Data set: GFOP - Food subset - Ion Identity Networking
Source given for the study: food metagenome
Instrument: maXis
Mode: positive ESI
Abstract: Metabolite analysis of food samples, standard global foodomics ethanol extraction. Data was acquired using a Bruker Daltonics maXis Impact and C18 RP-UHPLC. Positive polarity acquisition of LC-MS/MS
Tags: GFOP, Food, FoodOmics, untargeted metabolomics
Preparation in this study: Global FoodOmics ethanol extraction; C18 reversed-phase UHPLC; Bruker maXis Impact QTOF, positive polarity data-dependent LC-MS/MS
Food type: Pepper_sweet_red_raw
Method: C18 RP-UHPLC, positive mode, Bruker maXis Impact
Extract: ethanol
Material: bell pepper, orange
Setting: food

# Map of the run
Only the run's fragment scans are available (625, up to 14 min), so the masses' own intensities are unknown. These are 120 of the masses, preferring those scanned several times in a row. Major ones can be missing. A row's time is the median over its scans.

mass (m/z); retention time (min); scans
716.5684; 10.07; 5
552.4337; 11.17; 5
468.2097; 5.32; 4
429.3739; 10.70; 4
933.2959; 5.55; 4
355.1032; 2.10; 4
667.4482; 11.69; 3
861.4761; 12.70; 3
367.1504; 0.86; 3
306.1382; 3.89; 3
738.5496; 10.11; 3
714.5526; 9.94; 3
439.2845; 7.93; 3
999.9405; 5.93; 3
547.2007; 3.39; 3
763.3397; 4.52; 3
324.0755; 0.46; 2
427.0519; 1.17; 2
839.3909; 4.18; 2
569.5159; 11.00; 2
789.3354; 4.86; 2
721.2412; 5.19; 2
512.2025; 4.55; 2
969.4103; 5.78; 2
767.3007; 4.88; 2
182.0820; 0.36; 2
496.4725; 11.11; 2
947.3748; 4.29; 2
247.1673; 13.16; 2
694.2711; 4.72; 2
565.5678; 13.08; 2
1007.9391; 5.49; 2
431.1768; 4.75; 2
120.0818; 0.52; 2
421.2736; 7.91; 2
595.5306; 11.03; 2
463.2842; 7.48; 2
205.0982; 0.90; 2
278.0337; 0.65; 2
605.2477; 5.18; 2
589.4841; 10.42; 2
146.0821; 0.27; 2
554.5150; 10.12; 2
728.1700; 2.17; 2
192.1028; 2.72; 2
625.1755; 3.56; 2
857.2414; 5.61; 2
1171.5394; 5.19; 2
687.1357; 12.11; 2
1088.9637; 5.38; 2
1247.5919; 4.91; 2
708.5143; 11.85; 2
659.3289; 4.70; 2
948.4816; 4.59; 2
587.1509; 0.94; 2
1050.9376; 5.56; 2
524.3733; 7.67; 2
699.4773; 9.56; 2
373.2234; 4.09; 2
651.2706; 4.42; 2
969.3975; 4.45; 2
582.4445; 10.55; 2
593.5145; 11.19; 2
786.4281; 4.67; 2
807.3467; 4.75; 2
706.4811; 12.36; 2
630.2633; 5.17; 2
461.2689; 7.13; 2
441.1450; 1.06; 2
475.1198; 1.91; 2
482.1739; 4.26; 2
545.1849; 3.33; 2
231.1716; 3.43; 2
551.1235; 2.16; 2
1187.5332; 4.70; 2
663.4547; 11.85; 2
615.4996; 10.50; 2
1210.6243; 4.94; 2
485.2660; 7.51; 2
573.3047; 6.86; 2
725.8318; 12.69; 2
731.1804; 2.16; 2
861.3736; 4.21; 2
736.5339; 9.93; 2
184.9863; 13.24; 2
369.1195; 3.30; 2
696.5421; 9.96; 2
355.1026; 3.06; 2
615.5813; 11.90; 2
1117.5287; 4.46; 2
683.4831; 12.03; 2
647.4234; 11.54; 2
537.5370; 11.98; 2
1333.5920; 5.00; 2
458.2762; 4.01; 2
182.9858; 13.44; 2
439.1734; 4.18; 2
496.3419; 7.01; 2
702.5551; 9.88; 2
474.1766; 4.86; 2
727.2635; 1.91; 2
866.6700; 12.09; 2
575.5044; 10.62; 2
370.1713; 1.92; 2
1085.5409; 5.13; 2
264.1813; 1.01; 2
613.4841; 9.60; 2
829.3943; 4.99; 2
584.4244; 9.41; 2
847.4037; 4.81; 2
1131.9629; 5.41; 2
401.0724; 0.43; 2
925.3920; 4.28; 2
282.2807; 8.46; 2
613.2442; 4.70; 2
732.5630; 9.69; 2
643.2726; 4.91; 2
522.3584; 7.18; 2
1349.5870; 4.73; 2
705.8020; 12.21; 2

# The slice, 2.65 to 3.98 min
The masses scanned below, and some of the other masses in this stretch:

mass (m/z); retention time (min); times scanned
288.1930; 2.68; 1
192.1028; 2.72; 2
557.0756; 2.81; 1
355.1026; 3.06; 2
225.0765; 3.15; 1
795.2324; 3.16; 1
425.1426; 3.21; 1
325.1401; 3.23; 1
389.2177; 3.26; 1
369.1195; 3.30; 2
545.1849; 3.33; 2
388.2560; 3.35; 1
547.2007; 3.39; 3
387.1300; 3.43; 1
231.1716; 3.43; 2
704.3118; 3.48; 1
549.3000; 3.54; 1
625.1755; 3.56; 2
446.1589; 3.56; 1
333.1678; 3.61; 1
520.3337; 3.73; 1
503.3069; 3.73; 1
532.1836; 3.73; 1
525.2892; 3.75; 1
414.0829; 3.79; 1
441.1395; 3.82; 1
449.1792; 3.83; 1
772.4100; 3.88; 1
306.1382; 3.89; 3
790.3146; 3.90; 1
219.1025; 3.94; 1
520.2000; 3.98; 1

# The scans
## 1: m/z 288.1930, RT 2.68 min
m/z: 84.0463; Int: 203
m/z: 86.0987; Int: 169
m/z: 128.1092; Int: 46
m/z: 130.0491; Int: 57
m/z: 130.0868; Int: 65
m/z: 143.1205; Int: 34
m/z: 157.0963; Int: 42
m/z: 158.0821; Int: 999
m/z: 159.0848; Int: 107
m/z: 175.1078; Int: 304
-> Formula candidates: C13H26N3O4+ 0.21. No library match.

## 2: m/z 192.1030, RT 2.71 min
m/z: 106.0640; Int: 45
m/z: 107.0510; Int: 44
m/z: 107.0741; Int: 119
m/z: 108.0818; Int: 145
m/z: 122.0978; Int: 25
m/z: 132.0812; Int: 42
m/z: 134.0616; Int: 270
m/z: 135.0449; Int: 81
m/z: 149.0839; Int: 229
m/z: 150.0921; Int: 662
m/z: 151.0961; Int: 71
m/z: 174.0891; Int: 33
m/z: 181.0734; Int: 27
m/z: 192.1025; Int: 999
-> Composition C11H14NO2+; not identified further. (p = 1.00). Class: Pyridines and derivatives.
Annotated peaks: m/z 107.0741 C7H9N+•; m/z 108.0818 C7H10N+ loss of C4H4O2; m/z 132.0812 C9H10N+ loss of C2H4O2; m/z 134.0616 C8H8NO+ loss of C3H6O; m/z 135.0449 C8H7O2+ loss of C3H7N; m/z 149.0839 C9H11NO+•; m/z 150.0921 C9H12NO+ loss of C2H2O; m/z 192.1025 C11H14NO2+ (precursor)

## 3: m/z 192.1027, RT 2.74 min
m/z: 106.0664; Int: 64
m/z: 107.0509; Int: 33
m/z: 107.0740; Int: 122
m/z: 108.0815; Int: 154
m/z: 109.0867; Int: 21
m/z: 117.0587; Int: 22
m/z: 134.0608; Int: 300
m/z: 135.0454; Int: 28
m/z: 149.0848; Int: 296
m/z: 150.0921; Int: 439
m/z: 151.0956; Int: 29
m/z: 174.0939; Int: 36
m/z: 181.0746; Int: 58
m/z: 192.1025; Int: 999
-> Composition C11H14NO2+; not identified further. (p = 1.00). Class: Pyridines and derivatives.
Annotated peaks: m/z 106.0664 C7H8N+ loss of C4H6O2; m/z 107.0509 C7H7O+ loss of C4H7NO; m/z 107.0740 C7H9N+•; m/z 108.0815 C7H10N+ loss of C4H4O2; m/z 134.0608 C8H8NO+ loss of C3H6O; m/z 135.0454 C8H7O2+ loss of C3H7N; m/z 149.0848 C9H11NO+•; m/z 150.0921 C9H12NO+ loss of C2H2O; m/z 192.1025 C11H14NO2+ (precursor)

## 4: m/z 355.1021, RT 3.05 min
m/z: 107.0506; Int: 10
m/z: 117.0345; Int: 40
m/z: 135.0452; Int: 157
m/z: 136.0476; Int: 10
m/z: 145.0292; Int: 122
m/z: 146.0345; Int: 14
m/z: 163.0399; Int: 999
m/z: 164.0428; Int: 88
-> Chlorogenic Acid, C16H18O9, [M+H]+, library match (level 2). SMILES O=C(C=Cc1ccc(O)c(O)c1)OC1CC(O)(C(=O)O)CC(O)C1O Alternative with the same formula: Cryptochlorogenic acid (O=C(C=Cc1ccc(O)c(O)c1)OC1C(O)CC(O)(C(=O)O)CC1O). Compound class: Organooxygen compounds.
Annotated peaks: m/z 117.0345 C8H5O+; m/z 135.0452 C8H7O2+; m/z 145.0292 C9H5O2+; m/z 163.0399 C9H7O3+ loss of C7H12O6

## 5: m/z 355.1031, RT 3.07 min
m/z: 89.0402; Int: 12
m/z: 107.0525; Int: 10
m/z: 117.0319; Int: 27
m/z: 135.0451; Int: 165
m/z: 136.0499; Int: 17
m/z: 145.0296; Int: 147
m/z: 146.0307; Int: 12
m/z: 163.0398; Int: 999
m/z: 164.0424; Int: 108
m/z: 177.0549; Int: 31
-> C16H18O9, seen as [M+H]+. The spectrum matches Chlorogenic Acid, O=C(C=Cc1ccc(O)c(O)c1)OC1CC(O)(C(=O)O)CC(O)C1O (MSI level 2). Alternative with the same formula: Cryptochlorogenic acid (O=C(C=Cc1ccc(O)c(O)c1)OC1C(O)CC(O)(C(=O)O)CC1O). Belongs to Organic oxygen compounds / Organooxygen compounds.
Annotated peaks: m/z 135.0451 C8H7O2+; m/z 145.0296 C9H5O2+; m/z 163.0398 C9H7O3+ loss of C7H12O6

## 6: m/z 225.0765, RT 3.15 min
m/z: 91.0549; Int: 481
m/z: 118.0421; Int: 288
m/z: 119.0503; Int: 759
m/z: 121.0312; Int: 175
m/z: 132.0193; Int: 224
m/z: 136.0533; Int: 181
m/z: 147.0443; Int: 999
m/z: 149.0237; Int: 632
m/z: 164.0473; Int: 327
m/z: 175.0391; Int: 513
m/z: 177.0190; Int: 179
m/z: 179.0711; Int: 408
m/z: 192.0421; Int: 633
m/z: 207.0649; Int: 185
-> [M+H]+ of C11H12O5. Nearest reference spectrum Sinapic acid, COc1cc(C=CC(=O)O)cc(OC)c1O; the fit is partial, so an isomer is as likely. The isomer 6,8-dihydroxy-7-methoxy-3-methyl-3,4-dihydroisochromen-1-one (COc1c(O)cc2c(c1O)C(=O)OC(C)C2) fits about as well. Class: Phenylpropanoids and polyketides / Cinnamic acids and derivatives.
Annotated peaks: m/z 91.0549 C7H7+ loss of C4H6O5; m/z 118.0421 C8H6O+•; m/z 119.0503 C8H7O+ loss of C3H6O4; m/z 147.0443 C9H7O2+ loss of C2H6O3; m/z 149.0237 C8H5O3+ loss of C3H8O2; m/z 164.0473 C9H8O3+•; m/z 175.0391 C10H7O3+; m/z 177.0190 C9H5O4+; m/z 179.0711 C10H11O3+ loss of CH2O2; m/z 192.0421 C10H8O4+•

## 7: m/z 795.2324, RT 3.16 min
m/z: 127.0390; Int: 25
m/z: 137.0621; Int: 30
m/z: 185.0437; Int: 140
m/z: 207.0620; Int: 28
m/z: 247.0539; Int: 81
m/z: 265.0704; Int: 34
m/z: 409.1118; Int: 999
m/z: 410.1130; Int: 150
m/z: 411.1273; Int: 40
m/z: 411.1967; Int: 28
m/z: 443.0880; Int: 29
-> Composition C34H44NaO20+; not identified further. (p = 0.97).
Annotated peaks: m/z 185.0437 C6H10NaO5+

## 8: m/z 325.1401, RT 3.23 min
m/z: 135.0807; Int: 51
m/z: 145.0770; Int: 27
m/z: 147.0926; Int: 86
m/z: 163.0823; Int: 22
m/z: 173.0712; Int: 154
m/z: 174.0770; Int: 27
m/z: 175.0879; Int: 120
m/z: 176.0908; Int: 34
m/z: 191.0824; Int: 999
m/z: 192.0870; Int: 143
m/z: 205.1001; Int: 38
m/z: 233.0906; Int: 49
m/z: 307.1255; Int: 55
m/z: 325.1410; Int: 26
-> Likely Quinoxalinedione + 2Methyl +, Cc1cc2[nH]c(=O)c(=O)n(CC(O)C(O)C(O)CO)c2cc1C (C15H20N2O6, [M+H]+). (p = 0.78). Class: Diazanaphthalenes.
Ranked candidates for C15H20N2O6 [M+H]+: Quinoxalinedione + 2Methyl +, Cc1cc2[nH]c(=O)c(=O)n(CC(O)C(O)C(O)CO)c2cc1C, p=0.78; Cc1cc2[nH]c(=O)c(=O)[nH]c2c(CC(O)C(O)C(O)CO)c1C, p=0.05; not listed, p=0.17
Annotated peaks: m/z 135.0807 C9H11O+ loss of C6H10N2O5; m/z 147.0926 C9H11N2+ loss of C6H10O6; m/z 173.0712 C10H9N2O+ loss of C5H12O5; m/z 175.0879 C10H11N2O+ loss of C5H10O5; m/z 191.0824 C10H11N2O2+ (piece *n1c(=O)c(=O)[nH]c2cc(C)c(C)cc21); m/z 325.1410 C15H21N2O6+ (precursor)

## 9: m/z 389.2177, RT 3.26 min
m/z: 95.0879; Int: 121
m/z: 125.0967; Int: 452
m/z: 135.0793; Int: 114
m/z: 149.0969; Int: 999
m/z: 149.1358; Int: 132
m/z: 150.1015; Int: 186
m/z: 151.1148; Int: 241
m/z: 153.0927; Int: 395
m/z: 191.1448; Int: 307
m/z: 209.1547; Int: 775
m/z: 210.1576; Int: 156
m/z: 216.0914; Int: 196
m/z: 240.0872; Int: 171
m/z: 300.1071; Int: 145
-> Neutral losses: C6H12O6 to 209.1547. No confident formula. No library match.

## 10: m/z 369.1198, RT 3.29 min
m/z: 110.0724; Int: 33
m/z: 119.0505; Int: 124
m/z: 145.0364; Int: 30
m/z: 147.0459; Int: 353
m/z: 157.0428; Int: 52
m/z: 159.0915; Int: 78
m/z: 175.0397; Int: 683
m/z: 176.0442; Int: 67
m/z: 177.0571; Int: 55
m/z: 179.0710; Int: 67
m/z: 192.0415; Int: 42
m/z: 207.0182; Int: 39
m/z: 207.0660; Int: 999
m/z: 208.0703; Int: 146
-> Composition C17H21O9+; not identified further. (p = 1.00). Class: Cinnamic acids and derivatives.
Annotated peaks: m/z 119.0505 C8H7O+; m/z 147.0459 C9H7O2+; m/z 175.0397 C10H7O3+ loss of C7H14O6; m/z 179.0710 C10H11O3+ loss of C7H10O6; m/z 207.0660 C11H11O4+ loss of C6H10O5

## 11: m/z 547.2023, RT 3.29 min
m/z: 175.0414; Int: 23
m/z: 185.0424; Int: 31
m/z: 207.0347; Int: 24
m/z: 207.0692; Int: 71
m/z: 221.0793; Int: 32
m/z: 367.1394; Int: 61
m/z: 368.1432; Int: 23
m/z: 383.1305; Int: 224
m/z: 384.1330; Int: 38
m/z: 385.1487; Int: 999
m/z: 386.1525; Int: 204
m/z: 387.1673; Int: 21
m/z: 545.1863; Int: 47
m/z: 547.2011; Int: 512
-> Best ion formula, uncertain: C22H36NaO14+. (p = 0.53).
Annotated peaks: m/z 367.1394 C16H24NaO8+ loss of C6H12O6; m/z 385.1487 C16H26NaO9+ loss of C6H10O5; m/z 547.2011 C22H36NaO14+ (precursor)

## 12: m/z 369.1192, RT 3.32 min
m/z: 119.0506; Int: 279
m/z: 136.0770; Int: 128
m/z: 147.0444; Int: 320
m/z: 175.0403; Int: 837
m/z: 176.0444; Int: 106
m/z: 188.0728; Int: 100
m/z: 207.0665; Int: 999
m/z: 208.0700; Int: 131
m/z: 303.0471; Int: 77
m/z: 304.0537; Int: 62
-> Composition C17H21O9+; not identified further. (p = 1.00). Class: Cinnamic acids and derivatives.
Annotated peaks: m/z 119.0506 C8H7O+; m/z 147.0444 C9H7O2+; m/z 175.0403 C10H7O3+ loss of C7H14O6; m/z 207.0665 C11H11O4+ loss of C6H10O5

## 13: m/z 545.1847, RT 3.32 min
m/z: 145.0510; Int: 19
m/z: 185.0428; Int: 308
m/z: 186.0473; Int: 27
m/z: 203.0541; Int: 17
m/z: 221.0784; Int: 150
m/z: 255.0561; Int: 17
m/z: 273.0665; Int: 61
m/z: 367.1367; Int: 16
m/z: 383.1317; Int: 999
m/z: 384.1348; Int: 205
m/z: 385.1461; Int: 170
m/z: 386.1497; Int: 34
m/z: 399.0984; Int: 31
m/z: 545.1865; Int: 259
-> Likely formula C22H34O14 ([M+Na]+, ion C22H34NaO14+). (p = 0.97).
Annotated peaks: m/z 185.0428 C6H10NaO5+; m/z 383.1317 C16H24NaO9+ loss of C6H10O5; m/z 545.1865 C22H34NaO14+ (precursor)

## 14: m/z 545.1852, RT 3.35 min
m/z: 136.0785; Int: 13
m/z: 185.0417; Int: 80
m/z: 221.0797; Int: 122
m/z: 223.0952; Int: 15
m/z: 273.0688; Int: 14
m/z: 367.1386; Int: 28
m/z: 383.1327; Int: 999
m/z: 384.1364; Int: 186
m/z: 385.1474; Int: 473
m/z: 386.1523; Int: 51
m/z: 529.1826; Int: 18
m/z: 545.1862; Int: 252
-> Likely formula C22H34O14 ([M+Na]+, ion C22H34NaO14+). (p = 0.98).
Annotated peaks: m/z 221.0797 C10H14NaO4+; m/z 383.1327 C16H24NaO9+ loss of C6H10O5; m/z 385.1474 C16H26NaO9+ loss of C6H8O5; m/z 545.1862 C22H34NaO14+ (precursor)

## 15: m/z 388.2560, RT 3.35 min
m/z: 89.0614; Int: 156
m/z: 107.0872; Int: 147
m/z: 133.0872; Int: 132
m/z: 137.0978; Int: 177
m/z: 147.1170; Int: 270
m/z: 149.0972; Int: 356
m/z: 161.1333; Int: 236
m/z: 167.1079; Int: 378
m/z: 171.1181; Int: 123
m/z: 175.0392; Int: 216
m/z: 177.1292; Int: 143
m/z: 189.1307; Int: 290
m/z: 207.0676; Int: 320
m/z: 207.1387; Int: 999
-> Likely Octaethylene glycol, OCCOCCOCCOCCOCCOCCOCCOCCO (C16H34O9, [M+NH4]+). (p = 0.83). Class: Organooxygen compounds. A better scan would help confirm this.
Ranked candidates for C16H34O9 [M+NH4]+: Octaethylene glycol, OCCOCCOCCOCCOCCOCCOCCOCCO, p=0.83; not listed, p=0.17
Annotated peaks: m/z 89.0614 C4H9O2+ (piece *CCOCCO); m/z 107.0872 C8H11+; m/z 133.0872 C6H13O3+ (piece *CCOCCOCCO); m/z 137.0978 C9H13O+; m/z 147.1170 C11H15+; m/z 149.0972 C10H13O+; m/z 161.1333 C12H17+; m/z 167.1079 C10H15O2+; m/z 171.1181 C13H15+; m/z 177.1292 C12H17O+; m/z 207.1387 C13H19O2+

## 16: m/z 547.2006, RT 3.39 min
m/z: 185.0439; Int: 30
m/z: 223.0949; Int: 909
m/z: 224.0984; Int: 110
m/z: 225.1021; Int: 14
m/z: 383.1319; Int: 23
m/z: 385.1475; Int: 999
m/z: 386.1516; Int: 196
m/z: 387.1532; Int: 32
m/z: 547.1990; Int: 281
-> Likely formula C22H36O14 ([M+Na]+, ion C22H36NaO14+). (p = 0.98).
Annotated peaks: m/z 223.0949 C10H16NaO4+; m/z 385.1475 C16H26NaO9+ loss of C6H10O5; m/z 547.1990 C22H36NaO14+ (precursor)

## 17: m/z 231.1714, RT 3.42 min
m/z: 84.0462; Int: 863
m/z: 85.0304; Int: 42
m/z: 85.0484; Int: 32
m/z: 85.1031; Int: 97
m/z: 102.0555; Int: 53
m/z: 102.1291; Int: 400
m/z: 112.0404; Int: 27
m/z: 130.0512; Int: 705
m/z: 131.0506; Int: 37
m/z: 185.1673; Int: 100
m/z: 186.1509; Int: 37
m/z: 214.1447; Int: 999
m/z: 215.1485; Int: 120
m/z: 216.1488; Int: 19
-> Tentatively 2-amino-5-(hexylamino)-5-oxopentanoic acid, CCCCCCNC(=O)CCC(N)C(=O)O (C11H22N2O3, [M+H]+). (p = 0.55). Class: Carboxylic acids and derivatives.
Ranked candidates for C11H22N2O3 [M+H]+: 2-amino-5-(hexylamino)-5-oxopentanoic acid, CCCCCCNC(=O)CCC(N)C(=O)O, p=0.55; not listed, p=0.45
Annotated peaks: m/z 102.0555 C4H8NO2+ loss of C7H15NO; m/z 102.1291 C6H16N+ loss of C5H7NO3; m/z 130.0512 C5H8NO3+ loss of C6H15N; m/z 185.1673 C10H21N2O+ loss of CH2O2; m/z 214.1447 C11H20NO3+ loss of NH3

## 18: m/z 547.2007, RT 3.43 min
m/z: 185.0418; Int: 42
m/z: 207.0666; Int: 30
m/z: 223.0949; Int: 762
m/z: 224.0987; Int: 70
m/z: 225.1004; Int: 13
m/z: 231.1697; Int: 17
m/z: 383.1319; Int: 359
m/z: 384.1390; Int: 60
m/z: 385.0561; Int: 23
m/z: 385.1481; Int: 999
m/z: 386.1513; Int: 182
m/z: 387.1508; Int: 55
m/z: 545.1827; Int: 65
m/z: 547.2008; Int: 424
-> Likely formula C22H36O14 ([M+Na]+, ion C22H36NaO14+). (p = 0.98).
Annotated peaks: m/z 223.0949 C10H16NaO4+; m/z 383.1319 C16H24NaO9+ loss of C6H12O5; m/z 385.1481 C16H26NaO9+ loss of C6H10O5; m/z 547.2008 C22H36NaO14+ (precursor)

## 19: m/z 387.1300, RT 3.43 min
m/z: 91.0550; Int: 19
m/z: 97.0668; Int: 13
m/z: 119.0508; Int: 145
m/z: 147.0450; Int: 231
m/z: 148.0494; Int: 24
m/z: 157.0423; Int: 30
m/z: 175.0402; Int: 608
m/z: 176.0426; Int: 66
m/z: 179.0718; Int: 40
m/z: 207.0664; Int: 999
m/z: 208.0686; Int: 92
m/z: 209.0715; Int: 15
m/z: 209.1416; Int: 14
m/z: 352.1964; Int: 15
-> Likely formula C17H22O10 ([M+H]+, ion C17H23O10+). (p = 0.99). Class: Cinnamic acids and derivatives.
Ranked candidates for C17H22O10 [M+H]+: COc1cc(C=CC(=O)OCC2OC(O)C(O)C(O)C2O)cc(OC)c1O, p=0.11; Sinapoylhexoside, COc1cc(C=CC(=O)OC2OC(CO)C(O)C(O)C2O)cc(OC)c1O, p=0.10; not listed, p=0.79
Annotated peaks: m/z 119.0508 C8H7O+; m/z 147.0450 C9H7O2+; m/z 175.0402 C10H7O3+; m/z 207.0664 C11H11O4+ loss of C6H12O6

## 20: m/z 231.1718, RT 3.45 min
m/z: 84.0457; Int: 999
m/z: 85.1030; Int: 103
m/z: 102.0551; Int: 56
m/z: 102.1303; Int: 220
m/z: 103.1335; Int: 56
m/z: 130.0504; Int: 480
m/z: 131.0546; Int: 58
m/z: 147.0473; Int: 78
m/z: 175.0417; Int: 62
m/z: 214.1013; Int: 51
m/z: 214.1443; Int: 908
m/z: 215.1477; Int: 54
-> Tentatively 2-amino-5-(hexylamino)-5-oxopentanoic acid, CCCCCCNC(=O)CCC(N)C(=O)O (C11H22N2O3, [M+H]+). (p = 0.54). Class: Carboxylic acids and derivatives.
Ranked candidates for C11H22N2O3 [M+H]+: 2-amino-5-(hexylamino)-5-oxopentanoic acid, CCCCCCNC(=O)CCC(N)C(=O)O, p=0.54; not listed, p=0.46
Annotated peaks: m/z 84.0457 C4H6NO+ loss of C7H17NO2; m/z 102.0551 C4H8NO2+ loss of C7H15NO; m/z 130.0504 C5H8NO3+ loss of C6H15N; m/z 214.1443 C11H20NO3+ loss of NH3

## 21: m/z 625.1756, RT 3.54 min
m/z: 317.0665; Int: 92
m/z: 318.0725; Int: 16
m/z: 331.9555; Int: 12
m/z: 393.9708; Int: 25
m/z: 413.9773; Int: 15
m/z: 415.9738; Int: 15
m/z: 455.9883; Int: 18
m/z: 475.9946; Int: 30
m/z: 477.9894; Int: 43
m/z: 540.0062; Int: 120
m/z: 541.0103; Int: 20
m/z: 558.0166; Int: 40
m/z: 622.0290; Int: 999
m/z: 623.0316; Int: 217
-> Composition C28H33O16+; not identified further. Some main peaks are unassigned, so the spectrum may be mixed.

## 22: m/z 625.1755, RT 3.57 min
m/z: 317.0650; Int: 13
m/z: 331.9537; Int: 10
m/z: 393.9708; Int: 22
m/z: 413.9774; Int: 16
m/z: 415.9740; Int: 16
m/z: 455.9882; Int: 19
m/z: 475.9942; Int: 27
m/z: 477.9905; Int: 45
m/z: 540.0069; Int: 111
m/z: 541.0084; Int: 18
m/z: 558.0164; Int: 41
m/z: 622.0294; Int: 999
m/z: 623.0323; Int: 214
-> Composition C28H33O16+; not identified further. Some main peaks are unassigned, so the spectrum may be mixed.

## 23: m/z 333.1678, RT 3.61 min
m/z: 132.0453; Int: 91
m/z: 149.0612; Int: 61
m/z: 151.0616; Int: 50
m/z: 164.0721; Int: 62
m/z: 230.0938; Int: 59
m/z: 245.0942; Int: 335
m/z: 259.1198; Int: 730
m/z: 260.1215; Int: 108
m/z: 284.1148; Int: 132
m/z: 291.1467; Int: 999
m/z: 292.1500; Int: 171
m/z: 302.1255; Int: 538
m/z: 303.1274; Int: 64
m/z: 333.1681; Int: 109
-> Likely formula C15H20N6O3 ([M+H]+, ion C15H21N6O3+). (p = 0.71).
Annotated peaks: m/z 132.0453 C8H6NO+; m/z 149.0612 C9H9O2+ loss of C6H12N6O; m/z 151.0616 C6H7N4O+ loss of C9H14N2O2; m/z 164.0721 C9H10NO2+ loss of C6H11N5O; m/z 230.0938 C12H12N3O2+ loss of C3H9N3O; m/z 245.0942 C13H13N2O3+ loss of C2H8N4; m/z 259.1198 C13H15N4O2+ loss of C2H6N2O; m/z 284.1148 C14H14N5O2+; m/z 291.1467 C14H19N4O3+ loss of CH2N2; m/z 302.1255 C14H16N5O3+ loss of CH5N; m/z 333.1681 C15H21N6O3+ (precursor)

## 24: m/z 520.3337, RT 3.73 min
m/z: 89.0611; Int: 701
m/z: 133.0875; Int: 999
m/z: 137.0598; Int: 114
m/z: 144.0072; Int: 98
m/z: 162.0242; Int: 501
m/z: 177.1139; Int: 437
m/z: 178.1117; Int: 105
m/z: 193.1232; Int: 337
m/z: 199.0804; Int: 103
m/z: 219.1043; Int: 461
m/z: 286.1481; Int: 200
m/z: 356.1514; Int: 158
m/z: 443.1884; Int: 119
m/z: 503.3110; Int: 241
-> Likely undecaethylene glycol, OCCOCCOCCOCCOCCOCCOCCOCCOCCOCCOCCO (C22H46O12, [M+NH4]+). (p = 0.78).
Ranked candidates for C22H46O12 [M+NH4]+: undecaethylene glycol, OCCOCCOCCOCCOCCOCCOCCOCCOCCOCCOCCO, p=0.78; not listed, p=0.22
Annotated peaks: m/z 89.0611 C4H9O2+ (piece *CCOCCO); m/z 133.0875 C6H13O3+ (piece *CCOCCOCCO); m/z 137.0598 C8H9O2+; m/z 177.1139 C8H17O4+ (piece *CCOCCOCCOCCO); m/z 193.1232 C12H17O2+; m/z 219.1043 C13H15O3+; m/z 503.3110 C22H47O12+ loss of NH3

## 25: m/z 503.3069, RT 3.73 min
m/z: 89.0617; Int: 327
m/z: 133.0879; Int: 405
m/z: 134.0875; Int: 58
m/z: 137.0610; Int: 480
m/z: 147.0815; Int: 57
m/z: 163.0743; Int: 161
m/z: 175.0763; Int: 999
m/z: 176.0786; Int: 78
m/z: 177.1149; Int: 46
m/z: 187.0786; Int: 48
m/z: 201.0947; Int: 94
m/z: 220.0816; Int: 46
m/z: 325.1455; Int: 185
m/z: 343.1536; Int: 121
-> Comes out with scan 24, and the two masses fit one molecule, C22H46O12, as [M+NH4]+ there and [M+H]+ here. The ion is then C22H47O12+.
Annotated peaks: m/z 133.0879 C6H13O3+; m/z 137.0610 C8H9O2+; m/z 147.0815 C10H11O+; m/z 175.0763 C11H11O2+

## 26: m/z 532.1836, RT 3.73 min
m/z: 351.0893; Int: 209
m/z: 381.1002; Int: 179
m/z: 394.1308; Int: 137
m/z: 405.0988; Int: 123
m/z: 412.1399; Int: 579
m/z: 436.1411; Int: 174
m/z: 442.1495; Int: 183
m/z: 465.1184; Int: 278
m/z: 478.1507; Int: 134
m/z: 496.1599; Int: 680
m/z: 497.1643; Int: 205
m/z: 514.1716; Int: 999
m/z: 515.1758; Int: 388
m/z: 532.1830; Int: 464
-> Likely formula C26H29NO11 ([M+H]+, ion C26H30NO11+). (p = 0.96).
Annotated peaks: m/z 351.0893 C20H15O6+ loss of C6H15NO5; m/z 381.1002 C21H17O7+ loss of C5H13NO4; m/z 394.1308 C22H20NO6+ loss of C4H10O5; m/z 405.0988 C23H17O7+; m/z 412.1399 C22H22NO7+ loss of C4H8O4; m/z 436.1411 C24H22NO7+; m/z 442.1495 C20H26O11+•; m/z 465.1184 C25H21O9+; m/z 514.1716 C26H28NO10+ loss of H2O; m/z 532.1830 C26H30NO11+ (precursor)

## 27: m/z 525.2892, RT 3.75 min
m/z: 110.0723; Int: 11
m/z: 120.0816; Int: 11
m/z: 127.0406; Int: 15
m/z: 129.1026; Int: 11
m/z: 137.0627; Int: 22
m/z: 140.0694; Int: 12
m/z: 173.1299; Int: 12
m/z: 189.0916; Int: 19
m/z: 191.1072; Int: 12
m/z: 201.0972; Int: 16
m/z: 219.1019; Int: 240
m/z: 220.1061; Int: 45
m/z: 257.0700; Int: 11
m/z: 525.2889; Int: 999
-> Elutes with scan 24, and together they fit one molecule, C22H46O12, as [M+NH4]+ there and [M+Na]+ here. Likely undecaethylene glycol, OCCOCCOCCOCCOCCOCCOCCOCCOCCOCCOCCO (C22H46O12, [M+Na]+). (p = 0.84). Class: Organooxygen compounds. This ion alone may not settle the call.
Annotated peaks: m/z 127.0406 C6H7O3+; m/z 189.0916 C12H13O2+; m/z 191.1072 C12H15O2+; m/z 525.2889 C22H46NaO12+ (precursor)

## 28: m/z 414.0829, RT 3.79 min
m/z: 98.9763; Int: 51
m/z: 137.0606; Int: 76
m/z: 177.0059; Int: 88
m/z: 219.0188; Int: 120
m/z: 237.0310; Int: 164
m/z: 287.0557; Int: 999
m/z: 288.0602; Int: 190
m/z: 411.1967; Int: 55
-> Formula candidates: C18H16ClF3N3O3+ 0.21. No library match.

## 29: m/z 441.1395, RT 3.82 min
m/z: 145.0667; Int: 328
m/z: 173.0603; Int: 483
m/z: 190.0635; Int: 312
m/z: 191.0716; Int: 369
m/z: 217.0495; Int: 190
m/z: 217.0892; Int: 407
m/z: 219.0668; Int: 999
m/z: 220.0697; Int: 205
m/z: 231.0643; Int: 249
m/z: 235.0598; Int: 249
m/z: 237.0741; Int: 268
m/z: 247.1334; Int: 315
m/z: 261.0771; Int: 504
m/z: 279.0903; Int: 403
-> Composition C20H25O11+; not identified further. (p = 1.00).
Annotated peaks: m/z 145.0667 C10H9O+; m/z 173.0603 C11H9O2+; m/z 190.0635 C11H10O3+•; m/z 191.0716 C11H11O3+; m/z 219.0668 C12H11O4+; m/z 247.1334 C15H19O3+ loss of C5H6O8; m/z 261.0771 C14H13O5+ loss of C6H12O6

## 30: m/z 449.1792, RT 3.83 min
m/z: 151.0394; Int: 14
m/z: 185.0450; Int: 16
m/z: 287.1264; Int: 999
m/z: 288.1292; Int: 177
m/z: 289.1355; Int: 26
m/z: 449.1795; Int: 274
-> Likely formula C21H30O9 ([M+Na]+, ion C21H30NaO9+). (p = 0.93).
Annotated peaks: m/z 287.1264 C15H20NaO4+ loss of C6H10O5; m/z 449.1795 C21H30NaO9+ (precursor)

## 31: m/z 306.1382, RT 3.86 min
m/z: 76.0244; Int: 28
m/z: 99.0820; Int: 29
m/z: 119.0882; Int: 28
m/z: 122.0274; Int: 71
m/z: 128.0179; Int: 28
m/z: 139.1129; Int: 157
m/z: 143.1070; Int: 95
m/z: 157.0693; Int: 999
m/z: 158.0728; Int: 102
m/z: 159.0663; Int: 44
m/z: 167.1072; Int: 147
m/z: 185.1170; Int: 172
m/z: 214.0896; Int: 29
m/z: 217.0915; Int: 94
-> Composition C13H24NO5S+; not identified further. (p = 0.93). Class: Carboxylic acids and derivatives.
Annotated peaks: m/z 122.0274 C3H8NO2S+ loss of C10H16O3; m/z 139.1129 C9H15O+ loss of C4H9NO4S; m/z 143.1070 C8H15O2+ loss of C5H9NO3S; m/z 157.0693 C8H13OS+ loss of C5H11NO4; m/z 159.0663 C7H11O4+ loss of C6H13NOS; m/z 167.1072 C10H15O2+ loss of C3H9NO3S; m/z 217.0915 C10H17O3S+ loss of C3H7NO2

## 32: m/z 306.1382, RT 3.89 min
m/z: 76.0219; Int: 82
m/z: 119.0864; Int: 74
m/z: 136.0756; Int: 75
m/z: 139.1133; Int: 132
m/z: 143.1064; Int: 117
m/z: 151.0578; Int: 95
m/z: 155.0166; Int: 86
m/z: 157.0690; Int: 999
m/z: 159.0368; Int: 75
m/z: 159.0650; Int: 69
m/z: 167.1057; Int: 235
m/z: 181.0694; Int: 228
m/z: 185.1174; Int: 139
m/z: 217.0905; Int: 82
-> Composition C13H24NO5S+; not identified further. (p = 0.93). Class: Carboxylic acids and derivatives.
Annotated peaks: m/z 76.0219 C2H6NS+; m/z 119.0864 C9H11+; m/z 136.0756 C8H10NO+; m/z 139.1133 C9H15O+ loss of C4H9NO4S; m/z 151.0578 C9H11S+; m/z 155.0166 C7H7O2S+; m/z 157.0690 C8H13OS+ loss of C5H11NO4; m/z 181.0694 C10H13OS+; m/z 185.1174 C10H17O3+ loss of C3H7NO2S; m/z 217.0905 C10H17O3S+ loss of C3H7NO2

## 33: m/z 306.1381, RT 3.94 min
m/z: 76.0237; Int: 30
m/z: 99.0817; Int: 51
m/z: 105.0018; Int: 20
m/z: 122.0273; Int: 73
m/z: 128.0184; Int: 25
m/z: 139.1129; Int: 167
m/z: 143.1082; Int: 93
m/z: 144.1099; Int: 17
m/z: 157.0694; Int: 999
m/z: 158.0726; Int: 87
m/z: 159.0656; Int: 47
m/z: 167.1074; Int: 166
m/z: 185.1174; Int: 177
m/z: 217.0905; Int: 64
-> Composition C13H24NO5S+; not identified further. (p = 0.93). Class: Carboxylic acids and derivatives.
Annotated peaks: m/z 99.0817 C6H11O+; m/z 122.0273 C3H8NO2S+ loss of C10H16O3; m/z 139.1129 C9H15O+ loss of C4H9NO4S; m/z 143.1082 C8H15O2+ loss of C5H9NO3S; m/z 157.0694 C8H13OS+ loss of C5H11NO4; m/z 159.0656 C7H11O4+ loss of C6H13NOS; m/z 167.1074 C10H15O2+ loss of C3H9NO3S; m/z 185.1174 C10H17O3+ loss of C3H7NO2S; m/z 217.0905 C10H17O3S+ loss of C3H7NO2

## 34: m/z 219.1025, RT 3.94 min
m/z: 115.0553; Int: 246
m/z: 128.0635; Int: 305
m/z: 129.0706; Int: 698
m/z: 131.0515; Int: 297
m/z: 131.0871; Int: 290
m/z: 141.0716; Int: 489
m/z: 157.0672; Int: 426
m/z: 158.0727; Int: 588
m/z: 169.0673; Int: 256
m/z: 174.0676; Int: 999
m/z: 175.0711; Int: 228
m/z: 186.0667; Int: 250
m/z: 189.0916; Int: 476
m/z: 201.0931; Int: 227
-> Composition C13H15O3+; not identified further. (p = 1.00).
Annotated peaks: m/z 115.0553 C9H7+ loss of C4H8O3; m/z 128.0635 C10H8+•; m/z 129.0706 C10H9+ loss of C3H6O3; m/z 131.0871 C10H11+ loss of C3H4O3; m/z 141.0716 C11H9+ loss of C2H6O3; m/z 158.0727 C11H10O+•; m/z 174.0676 C11H10O2+•; m/z 189.0916 C12H13O2+ loss of CH2O; m/z 201.0931 C13H13O2+ loss of H2O

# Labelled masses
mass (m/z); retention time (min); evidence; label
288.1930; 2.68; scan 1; not assigned
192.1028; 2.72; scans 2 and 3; C11H14NO2+
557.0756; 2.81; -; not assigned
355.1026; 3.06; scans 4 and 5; putatively Chlorogenic Acid or an isomer, C16H18O9 [M+H]+
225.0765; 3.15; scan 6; tentatively Sinapic acid or an isomer, C11H12O5 [M+H]+
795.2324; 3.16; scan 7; C34H44NaO20+
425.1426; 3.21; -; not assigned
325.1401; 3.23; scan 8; likely Quinoxalinedione + 2Methyl +, C15H20N2O6 [M+H]+
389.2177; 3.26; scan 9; not assigned
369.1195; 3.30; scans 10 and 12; C17H21O9+
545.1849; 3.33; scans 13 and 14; probably C22H34O14 [M+Na]+
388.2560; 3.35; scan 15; likely Octaethylene glycol, C16H34O9 [M+NH4]+, usually a lab contaminant
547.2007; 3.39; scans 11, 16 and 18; probably C22H36O14 [M+Na]+
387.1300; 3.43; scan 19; probably C17H22O10 [M+H]+
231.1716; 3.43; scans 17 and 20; tentatively 2-amino-5-(hexylamino)-5-oxopentanoic acid, C11H22N2O3 [M+H]+
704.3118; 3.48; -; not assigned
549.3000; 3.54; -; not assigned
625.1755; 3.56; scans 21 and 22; probably C28H33O16+ (the spectrum may be mixed)
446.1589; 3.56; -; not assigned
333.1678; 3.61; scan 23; probably C15H20N6O3 [M+H]+
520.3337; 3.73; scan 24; likely undecaethylene glycol, C22H46O12 [M+NH4]+, usually a lab contaminant
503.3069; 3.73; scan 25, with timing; probably [M+H]+ of the molecule that gives 520.3337 (likely undecaethylene glycol), usually a lab contaminant
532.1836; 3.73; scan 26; probably C26H29NO11 [M+H]+
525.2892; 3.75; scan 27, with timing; probably [M+Na]+ of the molecule that gives 520.3337 (likely undecaethylene glycol), usually a lab contaminant
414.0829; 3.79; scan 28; not assigned
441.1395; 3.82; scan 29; C20H25O11+
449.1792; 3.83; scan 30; probably C21H30O9 [M+Na]+
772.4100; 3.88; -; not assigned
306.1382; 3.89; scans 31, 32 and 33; C13H24NO5S+
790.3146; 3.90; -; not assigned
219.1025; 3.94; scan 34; C13H15O3+
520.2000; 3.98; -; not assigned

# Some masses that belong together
- At 3.73 min, 3 masses probably come from one molecule, likely undecaethylene glycol (C22H46O12), usually a lab contaminant: 520.3337 [M+NH4]+, 503.3069 [M+H]+ and 525.2892 [M+Na]+.